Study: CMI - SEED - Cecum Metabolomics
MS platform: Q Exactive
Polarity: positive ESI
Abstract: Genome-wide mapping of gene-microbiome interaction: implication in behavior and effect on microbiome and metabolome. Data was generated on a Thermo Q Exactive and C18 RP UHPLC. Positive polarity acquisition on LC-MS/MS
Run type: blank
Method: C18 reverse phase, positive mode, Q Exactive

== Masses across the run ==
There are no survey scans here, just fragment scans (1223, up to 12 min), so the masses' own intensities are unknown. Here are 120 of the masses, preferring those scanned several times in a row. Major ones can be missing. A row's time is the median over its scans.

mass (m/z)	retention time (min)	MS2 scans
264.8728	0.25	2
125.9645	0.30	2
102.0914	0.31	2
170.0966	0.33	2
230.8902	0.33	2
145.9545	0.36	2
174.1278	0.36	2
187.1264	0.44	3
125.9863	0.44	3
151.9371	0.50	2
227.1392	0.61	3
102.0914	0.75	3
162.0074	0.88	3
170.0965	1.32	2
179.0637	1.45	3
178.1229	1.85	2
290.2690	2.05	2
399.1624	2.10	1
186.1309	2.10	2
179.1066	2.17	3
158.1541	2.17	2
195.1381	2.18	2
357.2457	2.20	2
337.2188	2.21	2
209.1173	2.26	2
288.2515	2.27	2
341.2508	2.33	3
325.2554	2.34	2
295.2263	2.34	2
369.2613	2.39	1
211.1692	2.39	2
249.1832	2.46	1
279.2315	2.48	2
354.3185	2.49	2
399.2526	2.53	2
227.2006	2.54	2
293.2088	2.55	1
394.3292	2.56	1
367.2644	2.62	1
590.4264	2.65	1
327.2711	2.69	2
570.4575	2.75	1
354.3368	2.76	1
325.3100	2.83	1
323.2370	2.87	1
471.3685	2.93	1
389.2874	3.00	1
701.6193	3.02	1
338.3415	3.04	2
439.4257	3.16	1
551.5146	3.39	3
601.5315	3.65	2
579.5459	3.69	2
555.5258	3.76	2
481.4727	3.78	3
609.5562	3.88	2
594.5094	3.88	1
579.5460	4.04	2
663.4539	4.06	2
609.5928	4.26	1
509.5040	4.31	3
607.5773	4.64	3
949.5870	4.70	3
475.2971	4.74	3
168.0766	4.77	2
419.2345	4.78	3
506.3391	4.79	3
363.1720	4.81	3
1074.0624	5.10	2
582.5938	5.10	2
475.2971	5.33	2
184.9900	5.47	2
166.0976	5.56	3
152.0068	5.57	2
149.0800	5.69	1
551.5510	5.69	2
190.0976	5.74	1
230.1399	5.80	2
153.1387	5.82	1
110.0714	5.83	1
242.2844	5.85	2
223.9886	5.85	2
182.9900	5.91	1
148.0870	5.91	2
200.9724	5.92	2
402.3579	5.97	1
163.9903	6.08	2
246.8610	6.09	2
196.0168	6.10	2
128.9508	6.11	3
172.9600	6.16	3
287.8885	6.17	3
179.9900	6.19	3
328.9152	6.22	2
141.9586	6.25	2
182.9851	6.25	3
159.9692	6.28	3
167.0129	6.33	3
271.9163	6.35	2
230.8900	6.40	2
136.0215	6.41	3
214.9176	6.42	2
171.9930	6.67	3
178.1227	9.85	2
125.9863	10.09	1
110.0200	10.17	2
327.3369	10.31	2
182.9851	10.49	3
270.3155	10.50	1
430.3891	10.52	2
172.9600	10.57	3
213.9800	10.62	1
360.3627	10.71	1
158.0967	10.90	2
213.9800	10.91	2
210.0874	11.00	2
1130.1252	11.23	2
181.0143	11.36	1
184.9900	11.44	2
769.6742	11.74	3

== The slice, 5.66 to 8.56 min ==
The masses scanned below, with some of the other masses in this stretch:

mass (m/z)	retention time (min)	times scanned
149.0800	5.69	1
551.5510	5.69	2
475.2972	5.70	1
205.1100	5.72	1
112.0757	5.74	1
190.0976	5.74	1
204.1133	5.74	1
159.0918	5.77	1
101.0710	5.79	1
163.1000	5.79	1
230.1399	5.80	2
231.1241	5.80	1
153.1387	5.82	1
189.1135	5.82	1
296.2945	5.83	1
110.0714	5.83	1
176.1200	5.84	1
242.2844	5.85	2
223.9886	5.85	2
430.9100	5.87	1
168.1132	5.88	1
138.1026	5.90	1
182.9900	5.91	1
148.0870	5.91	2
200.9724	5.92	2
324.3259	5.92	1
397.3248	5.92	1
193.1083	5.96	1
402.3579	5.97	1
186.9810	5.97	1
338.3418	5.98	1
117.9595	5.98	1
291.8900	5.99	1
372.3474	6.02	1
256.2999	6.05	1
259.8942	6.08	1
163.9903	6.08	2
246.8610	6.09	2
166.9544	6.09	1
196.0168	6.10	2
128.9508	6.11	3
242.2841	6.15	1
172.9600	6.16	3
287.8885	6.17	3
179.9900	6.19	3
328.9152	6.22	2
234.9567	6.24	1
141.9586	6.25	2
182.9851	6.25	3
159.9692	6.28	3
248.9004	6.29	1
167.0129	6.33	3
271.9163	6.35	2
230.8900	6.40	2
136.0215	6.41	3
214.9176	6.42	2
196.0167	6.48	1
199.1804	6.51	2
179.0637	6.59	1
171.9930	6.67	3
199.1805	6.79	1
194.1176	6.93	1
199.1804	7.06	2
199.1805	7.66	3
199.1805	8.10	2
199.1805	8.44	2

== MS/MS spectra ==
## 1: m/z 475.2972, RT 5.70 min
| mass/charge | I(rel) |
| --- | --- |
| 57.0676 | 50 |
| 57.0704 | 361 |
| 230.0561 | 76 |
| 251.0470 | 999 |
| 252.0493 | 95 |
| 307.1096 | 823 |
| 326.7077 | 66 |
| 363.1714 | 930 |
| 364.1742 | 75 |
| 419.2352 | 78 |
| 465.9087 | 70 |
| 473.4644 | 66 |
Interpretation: Ion C28H44O4P+, likely [M+H]+ of C28H43O4P; structure open.
Structure candidates for C28H43O4P [M+H]+, most likely first: 41% bis(2,4-ditert-butylphenyl) hydrogen phosphate, CC(C)(C)c1ccc(OP(=O)(O)Oc2ccc(C(C)(C)C)cc2C(C)(C)C)c(C(C)(C)C)c1; 59% none of these
Peak formulas, by exact mass: m/z 57.0704 C4H9+; m/z 251.0470 C12H12O4P+; m/z 307.1096 C16H20O4P+; m/z 363.1714 C20H28O4P+; m/z 419.2352 C24H36O4P+ (loss of C4H8)

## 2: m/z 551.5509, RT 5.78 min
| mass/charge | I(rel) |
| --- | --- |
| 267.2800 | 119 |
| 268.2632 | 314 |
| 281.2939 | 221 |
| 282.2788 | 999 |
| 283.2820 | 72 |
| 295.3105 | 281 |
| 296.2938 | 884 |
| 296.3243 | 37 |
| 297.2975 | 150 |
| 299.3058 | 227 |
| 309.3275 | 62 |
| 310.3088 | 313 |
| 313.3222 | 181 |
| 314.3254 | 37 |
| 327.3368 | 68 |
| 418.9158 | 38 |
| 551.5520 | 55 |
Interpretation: Tentatively N-[2-(hexadecanoylamino)ethyl]heptadecanamide, CCCCCCCCCCCCCCCCC(=O)NCCNC(=O)CCCCCCCCCCCCCCC or a related isomer (C35H70N2O2, [M+H]+).
Peak formulas, by exact mass: m/z 267.2800 C17H35N2+; m/z 268.2632 C17H34NO+; m/z 281.2939 C18H37N2+; m/z 282.2788 C18H36NO+; m/z 295.3105 C19H39N2+; m/z 296.2938 C19H38NO+; m/z 299.3058 C18H39N2O+; m/z 309.3275 C20H41N2+; m/z 313.3222 C19H41N2O+; m/z 327.3368 C20H43N2O+; m/z 551.5520 C35H71N2O2+ (precursor)

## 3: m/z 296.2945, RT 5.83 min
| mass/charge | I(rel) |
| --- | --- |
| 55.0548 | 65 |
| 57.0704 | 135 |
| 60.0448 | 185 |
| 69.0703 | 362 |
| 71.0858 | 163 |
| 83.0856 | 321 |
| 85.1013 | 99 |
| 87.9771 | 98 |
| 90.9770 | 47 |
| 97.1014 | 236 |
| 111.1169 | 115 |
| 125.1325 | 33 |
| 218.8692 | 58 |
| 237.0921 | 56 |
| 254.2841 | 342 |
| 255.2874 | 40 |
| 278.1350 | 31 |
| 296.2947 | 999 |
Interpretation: The ion is C19H38NO+.
Peak formulas, by exact mass: m/z 55.0548 C4H7+; m/z 57.0704 C4H9+; m/z 60.0448 C2H6NO+; m/z 69.0703 C5H9+; m/z 71.0858 C5H11+; m/z 83.0856 C6H11+; m/z 85.1013 C6H13+; m/z 97.1014 C7H13+; m/z 111.1169 C8H15+; m/z 125.1325 C9H17+; m/z 254.2841 C17H36N+ (loss of C2H2O); m/z 296.2947 C19H38NO+ (precursor)

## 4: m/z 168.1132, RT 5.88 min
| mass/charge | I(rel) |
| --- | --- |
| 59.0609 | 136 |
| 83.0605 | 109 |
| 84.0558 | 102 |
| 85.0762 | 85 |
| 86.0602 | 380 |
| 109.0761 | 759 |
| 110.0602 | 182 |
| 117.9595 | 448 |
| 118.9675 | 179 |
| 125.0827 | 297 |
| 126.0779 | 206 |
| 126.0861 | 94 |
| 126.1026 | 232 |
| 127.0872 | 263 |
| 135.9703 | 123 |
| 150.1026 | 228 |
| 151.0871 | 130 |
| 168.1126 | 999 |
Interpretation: The ion is C8H14N3O+.
Peak formulas, by exact mass: m/z 59.0609 C2H7N2+; m/z 83.0605 C4H7N2+ (loss of C4H7NO); m/z 84.0558 C3H6N3+ (loss of C5H8O); m/z 85.0762 C4H9N2+ (loss of C4H5NO); m/z 86.0602 C4H8NO+ (loss of C4H6N2); m/z 109.0761 C6H9N2+ (loss of C2H5NO); m/z 110.0602 C6H8NO+ (loss of C2H6N2); m/z 126.1026 C6H12N3+ (loss of C2H2O); m/z 127.0872 C6H11N2O+ (loss of C2H3N); m/z 150.1026 C8H12N3+ (loss of H2O); m/z 151.0871 C8H11N2O+ (loss of NH3); m/z 168.1126 C8H14N3O+ (precursor)

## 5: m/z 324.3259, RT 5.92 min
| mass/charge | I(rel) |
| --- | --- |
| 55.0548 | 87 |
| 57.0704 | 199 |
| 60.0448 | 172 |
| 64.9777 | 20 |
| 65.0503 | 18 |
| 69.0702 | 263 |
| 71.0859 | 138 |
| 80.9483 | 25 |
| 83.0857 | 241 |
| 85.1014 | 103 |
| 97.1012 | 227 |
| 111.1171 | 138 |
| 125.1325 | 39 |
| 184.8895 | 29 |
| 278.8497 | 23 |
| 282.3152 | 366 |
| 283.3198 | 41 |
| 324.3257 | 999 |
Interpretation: The ion is C21H42NO+.
Peak formulas, by exact mass: m/z 55.0548 C4H7+; m/z 57.0704 C4H9+; m/z 60.0448 C2H6NO+; m/z 69.0702 C5H9+; m/z 71.0859 C5H11+; m/z 83.0857 C6H11+; m/z 85.1014 C6H13+; m/z 97.1012 C7H13+; m/z 111.1171 C8H15+; m/z 125.1325 C9H17+; m/z 282.3152 C19H40N+ (loss of C2H2O); m/z 324.3257 C21H42NO+ (precursor)

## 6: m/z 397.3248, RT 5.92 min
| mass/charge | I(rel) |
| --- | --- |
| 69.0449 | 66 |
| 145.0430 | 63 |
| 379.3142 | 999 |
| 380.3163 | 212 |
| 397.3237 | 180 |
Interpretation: Ranked ion formulas (unconfirmed): C23H45N2OS+ 0.33. Mass differences fit H2O to 379.3142. Low-mass fragments fit 69.0449 C3H5N2+.

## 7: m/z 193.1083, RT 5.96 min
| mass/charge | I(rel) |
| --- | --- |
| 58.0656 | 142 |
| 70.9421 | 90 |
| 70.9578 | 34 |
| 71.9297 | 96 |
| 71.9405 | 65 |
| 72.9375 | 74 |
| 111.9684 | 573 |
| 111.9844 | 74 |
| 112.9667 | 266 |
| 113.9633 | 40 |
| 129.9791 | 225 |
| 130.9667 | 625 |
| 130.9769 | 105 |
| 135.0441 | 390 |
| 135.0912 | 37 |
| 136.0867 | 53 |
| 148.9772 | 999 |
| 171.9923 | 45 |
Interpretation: Tentative composition C9H13N4O+. Another ion of the same compound would help confirm this. Some main peaks are unassigned, so the spectrum may be mixed.

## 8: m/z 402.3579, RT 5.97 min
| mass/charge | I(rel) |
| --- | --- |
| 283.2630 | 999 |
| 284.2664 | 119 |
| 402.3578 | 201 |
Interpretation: Likely 2-hexadecanoyloxyethyl-bis(2-hydroxyethyl)-methylazanium, CCCCCCCCCCCCCCCC(=O)OCC[N+](C)(CCO)CCO or a close isomer (C23H48NO4, [M]+).
Peak formulas, by exact mass: m/z 283.2630 C18H35O2+; m/z 402.3578 C23H48NO4+ (precursor)

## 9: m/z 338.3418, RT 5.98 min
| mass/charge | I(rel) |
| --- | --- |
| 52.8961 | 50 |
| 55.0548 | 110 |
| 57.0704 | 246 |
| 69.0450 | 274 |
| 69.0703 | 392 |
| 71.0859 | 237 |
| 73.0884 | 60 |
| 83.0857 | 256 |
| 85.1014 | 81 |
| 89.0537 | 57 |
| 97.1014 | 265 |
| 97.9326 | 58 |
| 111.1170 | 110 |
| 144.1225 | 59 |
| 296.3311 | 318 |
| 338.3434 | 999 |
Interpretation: The ion is C22H44NO+.
Peak formulas, by exact mass: m/z 55.0548 C4H7+; m/z 57.0704 C4H9+; m/z 69.0703 C5H9+; m/z 71.0859 C5H11+; m/z 83.0857 C6H11+; m/z 85.1014 C6H13+; m/z 97.1014 C7H13+; m/z 111.1170 C8H15+; m/z 296.3311 C20H42N+ (loss of C2H2O); m/z 338.3434 C22H44NO+ (precursor)

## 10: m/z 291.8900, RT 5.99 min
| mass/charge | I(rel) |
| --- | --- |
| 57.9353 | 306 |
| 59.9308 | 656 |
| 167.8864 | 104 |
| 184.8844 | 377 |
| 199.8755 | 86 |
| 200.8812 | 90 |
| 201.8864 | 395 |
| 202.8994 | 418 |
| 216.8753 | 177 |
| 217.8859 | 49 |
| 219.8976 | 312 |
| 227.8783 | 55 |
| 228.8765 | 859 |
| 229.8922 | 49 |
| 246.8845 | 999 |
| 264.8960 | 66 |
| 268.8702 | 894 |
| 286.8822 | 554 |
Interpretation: Reads as inorganic or metal-containing ion.

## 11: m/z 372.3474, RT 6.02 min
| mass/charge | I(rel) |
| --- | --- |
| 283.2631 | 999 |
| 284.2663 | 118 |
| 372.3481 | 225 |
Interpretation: Likely 2-hexadecanoyloxyethyl-(2-hydroxyethyl)-dimethylazanium, CCCCCCCCCCCCCCCC(=O)OCC[N+](C)(C)CCO or a close isomer (C22H46NO3, [M]+).
Peak formulas, by exact mass: m/z 283.2631 C18H35O2+ (loss of C4H11NO); m/z 372.3481 C22H46NO3+ (precursor)

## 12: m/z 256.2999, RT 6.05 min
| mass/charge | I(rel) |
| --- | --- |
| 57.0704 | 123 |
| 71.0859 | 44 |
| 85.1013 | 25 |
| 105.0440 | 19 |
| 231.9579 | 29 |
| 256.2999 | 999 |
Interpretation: The ion is C17H38N+. Likely class: Organonitrogen compounds.
Peak formulas, by exact mass: m/z 57.0704 C4H9+; m/z 71.0859 C5H11+; m/z 85.1013 C6H13+; m/z 256.2999 C17H38N+ (precursor)

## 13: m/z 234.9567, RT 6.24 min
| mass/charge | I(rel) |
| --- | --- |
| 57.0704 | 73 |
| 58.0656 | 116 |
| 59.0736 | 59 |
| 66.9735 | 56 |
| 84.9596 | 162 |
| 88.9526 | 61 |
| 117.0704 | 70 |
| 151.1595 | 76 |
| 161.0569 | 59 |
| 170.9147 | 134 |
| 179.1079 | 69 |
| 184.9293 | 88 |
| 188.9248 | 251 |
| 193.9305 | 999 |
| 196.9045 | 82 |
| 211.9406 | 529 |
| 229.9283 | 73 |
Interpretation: Reads as inorganic or metal-containing ion.

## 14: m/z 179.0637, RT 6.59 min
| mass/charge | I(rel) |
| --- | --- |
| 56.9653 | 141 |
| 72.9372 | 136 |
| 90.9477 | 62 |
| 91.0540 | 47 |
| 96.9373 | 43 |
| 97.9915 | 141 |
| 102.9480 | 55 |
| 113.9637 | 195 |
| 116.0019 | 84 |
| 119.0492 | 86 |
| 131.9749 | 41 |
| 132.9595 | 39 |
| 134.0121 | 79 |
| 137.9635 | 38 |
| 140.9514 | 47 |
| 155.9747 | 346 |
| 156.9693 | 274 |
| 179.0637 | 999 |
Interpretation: Reads as inorganic or metal-containing ion.

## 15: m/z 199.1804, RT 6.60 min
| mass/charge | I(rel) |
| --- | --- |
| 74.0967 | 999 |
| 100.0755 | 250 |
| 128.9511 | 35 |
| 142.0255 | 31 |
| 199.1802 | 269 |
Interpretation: Ion C11H23N2O+, likely [M+H]+ of C11H22N2O; structure open. Likely class: Organic carbonic acids and derivatives.
Structure candidates for C11H22N2O [M+H]+, most likely first: 43% 3-cyclohexyl-1,1-diethylurea, CCN(CC)C(=O)NC1CCCCC1; 57% none of these
Peak formulas, by exact mass: m/z 74.0967 C4H12N+; m/z 100.0755 C5H10NO+ (loss of C6H13N); m/z 199.1802 C11H23N2O+ (precursor)

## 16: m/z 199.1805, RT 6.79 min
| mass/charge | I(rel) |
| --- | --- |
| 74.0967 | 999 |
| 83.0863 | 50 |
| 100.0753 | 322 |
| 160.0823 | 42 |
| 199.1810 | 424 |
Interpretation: Ion C11H23N2O+, likely [M+H]+ of C11H22N2O; structure open.
Structure candidates for C11H22N2O [M+H]+, most likely first: 20% 3-cyclohexyl-1,1-diethylurea, CCN(CC)C(=O)NC1CCCCC1; 80% none of these
Peak formulas, by exact mass: m/z 74.0967 C4H12N+; m/z 83.0863 C6H11+; m/z 100.0753 C5H10NO+ (loss of C6H13N); m/z 199.1810 C11H23N2O+ (precursor)

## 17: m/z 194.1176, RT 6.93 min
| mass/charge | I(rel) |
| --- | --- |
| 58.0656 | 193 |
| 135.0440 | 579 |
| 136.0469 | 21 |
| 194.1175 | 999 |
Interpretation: The ion is C11H16NO2+.
Peak formulas, by exact mass: m/z 58.0656 C3H8N+; m/z 135.0440 C8H7O2+ (loss of C3H9N); m/z 194.1175 C11H16NO2+ (precursor)

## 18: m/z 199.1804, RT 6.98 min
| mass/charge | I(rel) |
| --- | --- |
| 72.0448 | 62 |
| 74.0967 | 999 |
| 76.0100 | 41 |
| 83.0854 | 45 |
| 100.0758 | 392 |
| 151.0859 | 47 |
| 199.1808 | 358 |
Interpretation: Ion C11H23N2O+, likely [M+H]+ of C11H22N2O; structure open. Likely class: Organic carbonic acids and derivatives.
Structure candidates for C11H22N2O [M+H]+, most likely first: 20% 3-cyclohexyl-1,1-diethylurea, CCN(CC)C(=O)NC1CCCCC1; 80% none of these
Peak formulas, by exact mass: m/z 72.0448 C3H6NO+; m/z 74.0967 C4H12N+; m/z 83.0854 C6H11+; m/z 100.0758 C5H10NO+ (loss of C6H13N); m/z 199.1808 C11H23N2O+ (precursor)

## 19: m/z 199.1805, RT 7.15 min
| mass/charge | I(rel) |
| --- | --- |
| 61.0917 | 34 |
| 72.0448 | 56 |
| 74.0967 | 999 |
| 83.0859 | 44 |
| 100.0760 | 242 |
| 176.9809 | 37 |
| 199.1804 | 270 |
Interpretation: Ion C11H23N2O+, likely [M+H]+ of C11H22N2O; structure open. Likely class: Organic carbonic acids and derivatives.
Structure candidates for C11H22N2O [M+H]+, most likely first: 20% 3-cyclohexyl-1,1-diethylurea, CCN(CC)C(=O)NC1CCCCC1; 80% none of these
Peak formulas, by exact mass: m/z 72.0448 C3H6NO+; m/z 74.0967 C4H12N+; m/z 83.0859 C6H11+; m/z 100.0760 C5H10NO+ (loss of C6H13N); m/z 199.1804 C11H23N2O+ (precursor)

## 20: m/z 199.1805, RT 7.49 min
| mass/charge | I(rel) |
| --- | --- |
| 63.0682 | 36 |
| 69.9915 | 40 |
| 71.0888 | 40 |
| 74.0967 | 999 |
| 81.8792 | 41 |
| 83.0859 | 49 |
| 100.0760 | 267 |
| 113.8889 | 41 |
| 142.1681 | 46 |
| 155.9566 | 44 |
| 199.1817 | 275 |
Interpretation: Ion C11H23N2O+, likely [M+H]+ of C11H22N2O; structure open.
Structure candidates for C11H22N2O [M+H]+, most likely first: 20% 3-cyclohexyl-1,1-diethylurea, CCN(CC)C(=O)NC1CCCCC1; 80% none of these
Peak formulas, by exact mass: m/z 74.0967 C4H12N+; m/z 83.0859 C6H11+; m/z 100.0760 C5H10NO+ (loss of C6H13N); m/z 199.1817 C11H23N2O+ (precursor)

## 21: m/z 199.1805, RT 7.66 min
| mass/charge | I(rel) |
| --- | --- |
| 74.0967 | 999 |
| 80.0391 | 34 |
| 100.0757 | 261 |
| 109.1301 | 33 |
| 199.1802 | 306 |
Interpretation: Ion C11H23N2O+, likely [M+H]+ of C11H22N2O; structure open.
Structure candidates for C11H22N2O [M+H]+, most likely first: 43% 3-cyclohexyl-1,1-diethylurea, CCN(CC)C(=O)NC1CCCCC1; 57% none of these
Peak formulas, by exact mass: m/z 74.0967 C4H12N+; m/z 100.0757 C5H10NO+ (loss of C6H13N); m/z 199.1802 C11H23N2O+ (precursor)

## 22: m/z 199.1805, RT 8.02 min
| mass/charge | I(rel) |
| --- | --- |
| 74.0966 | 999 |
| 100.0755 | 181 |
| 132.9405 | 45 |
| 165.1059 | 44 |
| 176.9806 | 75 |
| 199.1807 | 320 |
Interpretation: Ion C11H23N2O+, likely [M+H]+ of C11H22N2O; structure open.
Structure candidates for C11H22N2O [M+H]+, most likely first: 11% 3-cyclohexyl-1,1-diethylurea, CCN(CC)C(=O)NC1CCCCC1; 89% none of these
Peak formulas, by exact mass: m/z 74.0966 C4H12N+; m/z 100.0755 C5H10NO+ (loss of C6H13N); m/z 199.1807 C11H23N2O+ (precursor)

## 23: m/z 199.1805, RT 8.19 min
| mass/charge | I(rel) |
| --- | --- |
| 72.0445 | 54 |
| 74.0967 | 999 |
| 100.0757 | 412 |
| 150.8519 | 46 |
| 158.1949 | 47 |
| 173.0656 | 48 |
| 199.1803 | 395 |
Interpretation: Ion C11H23N2O+, likely [M+H]+ of C11H22N2O; structure open.
Structure candidates for C11H22N2O [M+H]+, most likely first: 20% 3-cyclohexyl-1,1-diethylurea, CCN(CC)C(=O)NC1CCCCC1; 80% none of these
Peak formulas, by exact mass: m/z 72.0445 C3H6NO+; m/z 74.0967 C4H12N+; m/z 100.0757 C5H10NO+ (loss of C6H13N); m/z 199.1803 C11H23N2O+ (precursor)

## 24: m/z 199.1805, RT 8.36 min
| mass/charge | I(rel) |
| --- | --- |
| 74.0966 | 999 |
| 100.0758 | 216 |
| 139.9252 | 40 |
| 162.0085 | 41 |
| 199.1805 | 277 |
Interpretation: Ion C11H23N2O+, likely [M+H]+ of C11H22N2O; structure open. Likely class: Organic carbonic acids and derivatives.
Structure candidates for C11H22N2O [M+H]+, most likely first: 43% 3-cyclohexyl-1,1-diethylurea, CCN(CC)C(=O)NC1CCCCC1; 57% none of these
Peak formulas, by exact mass: m/z 74.0966 C4H12N+; m/z 100.0758 C5H10NO+ (loss of C6H13N); m/z 199.1805 C11H23N2O+ (precursor)

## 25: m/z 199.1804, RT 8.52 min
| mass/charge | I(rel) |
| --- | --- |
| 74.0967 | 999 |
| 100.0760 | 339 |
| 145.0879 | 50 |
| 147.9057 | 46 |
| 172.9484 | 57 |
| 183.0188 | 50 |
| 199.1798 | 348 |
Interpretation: Ion C11H23N2O+, likely [M+H]+ of C11H22N2O; structure open.
Structure candidates for C11H22N2O [M+H]+, most likely first: 46% 3-cyclohexyl-1,1-diethylurea, CCN(CC)C(=O)NC1CCCCC1; 54% none of these
Peak formulas, by exact mass: m/z 74.0967 C4H12N+; m/z 100.0760 C5H10NO+ (loss of C6H13N); m/z 199.1798 C11H23N2O+ (precursor)

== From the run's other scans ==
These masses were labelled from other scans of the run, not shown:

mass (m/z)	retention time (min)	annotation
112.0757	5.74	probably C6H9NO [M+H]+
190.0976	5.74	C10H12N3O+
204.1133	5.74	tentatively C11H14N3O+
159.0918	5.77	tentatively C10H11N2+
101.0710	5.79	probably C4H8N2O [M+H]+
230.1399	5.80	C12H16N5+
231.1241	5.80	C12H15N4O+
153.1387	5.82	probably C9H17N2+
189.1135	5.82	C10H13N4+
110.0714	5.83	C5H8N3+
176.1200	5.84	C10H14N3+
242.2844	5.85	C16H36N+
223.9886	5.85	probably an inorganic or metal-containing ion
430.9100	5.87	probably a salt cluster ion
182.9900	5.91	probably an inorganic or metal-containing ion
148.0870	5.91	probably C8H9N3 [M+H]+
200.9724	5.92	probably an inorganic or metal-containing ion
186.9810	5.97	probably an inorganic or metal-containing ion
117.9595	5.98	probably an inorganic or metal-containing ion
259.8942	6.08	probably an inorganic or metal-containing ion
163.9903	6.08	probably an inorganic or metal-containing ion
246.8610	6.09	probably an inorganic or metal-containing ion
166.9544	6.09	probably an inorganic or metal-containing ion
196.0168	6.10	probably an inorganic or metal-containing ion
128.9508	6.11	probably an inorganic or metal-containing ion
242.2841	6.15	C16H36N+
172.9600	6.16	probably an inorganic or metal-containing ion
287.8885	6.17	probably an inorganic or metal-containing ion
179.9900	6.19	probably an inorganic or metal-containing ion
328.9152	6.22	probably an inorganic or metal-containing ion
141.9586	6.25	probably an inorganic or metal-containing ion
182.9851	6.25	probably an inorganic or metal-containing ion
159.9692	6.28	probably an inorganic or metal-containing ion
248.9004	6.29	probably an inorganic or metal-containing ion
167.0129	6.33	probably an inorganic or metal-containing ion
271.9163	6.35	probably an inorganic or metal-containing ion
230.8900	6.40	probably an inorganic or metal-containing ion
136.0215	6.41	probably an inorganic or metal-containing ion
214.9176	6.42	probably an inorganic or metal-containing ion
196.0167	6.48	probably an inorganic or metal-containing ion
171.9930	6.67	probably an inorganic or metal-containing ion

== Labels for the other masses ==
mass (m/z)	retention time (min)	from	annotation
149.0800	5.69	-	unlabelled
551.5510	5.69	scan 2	tentatively N-[2-(hexadecanoylamino)ethyl]heptadecanamide or an isomer, C35H70N2O2 [M+H]+, usually a lab contaminant
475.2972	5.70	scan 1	probably C28H43O4P [M+H]+
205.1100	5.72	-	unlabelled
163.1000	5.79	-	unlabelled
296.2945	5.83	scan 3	C19H38NO+
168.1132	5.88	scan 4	C8H14N3O+
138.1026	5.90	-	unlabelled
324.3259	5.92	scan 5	C21H42NO+
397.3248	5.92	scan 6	unlabelled
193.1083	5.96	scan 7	tentatively C9H13N4O+ (the spectrum may be mixed)
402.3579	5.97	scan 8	likely 2-hexadecanoyloxyethyl-bis(2-hydroxyethyl)-methylazanium or an isomer, C23H48NO4 [M]+, usually a lab contaminant
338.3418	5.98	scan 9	C22H44NO+
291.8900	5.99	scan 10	probably an inorganic or metal-containing ion
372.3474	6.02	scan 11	likely 2-hexadecanoyloxyethyl-(2-hydroxyethyl)-dimethylazanium or an isomer, C22H46NO3 [M]+
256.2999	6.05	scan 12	C17H38N+
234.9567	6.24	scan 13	probably an inorganic or metal-containing ion
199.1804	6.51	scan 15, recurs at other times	probably C11H22N2O [M+H]+ (perhaps background, or a peak's tail)
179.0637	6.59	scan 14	probably an inorganic or metal-containing ion
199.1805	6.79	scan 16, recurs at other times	probably C11H22N2O [M+H]+ (perhaps background, or a peak's tail)
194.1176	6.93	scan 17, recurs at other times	C11H16NO2+ (perhaps background, or a peak's tail)
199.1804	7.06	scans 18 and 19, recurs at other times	probably C11H22N2O [M+H]+ (perhaps background, or a peak's tail)
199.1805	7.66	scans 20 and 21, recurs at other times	probably C11H22N2O [M+H]+ (perhaps background, or a peak's tail)
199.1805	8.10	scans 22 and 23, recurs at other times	probably C11H22N2O [M+H]+ (perhaps background, or a peak's tail)
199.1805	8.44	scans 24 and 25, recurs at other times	probably C11H22N2O [M+H]+ (perhaps background, or a peak's tail)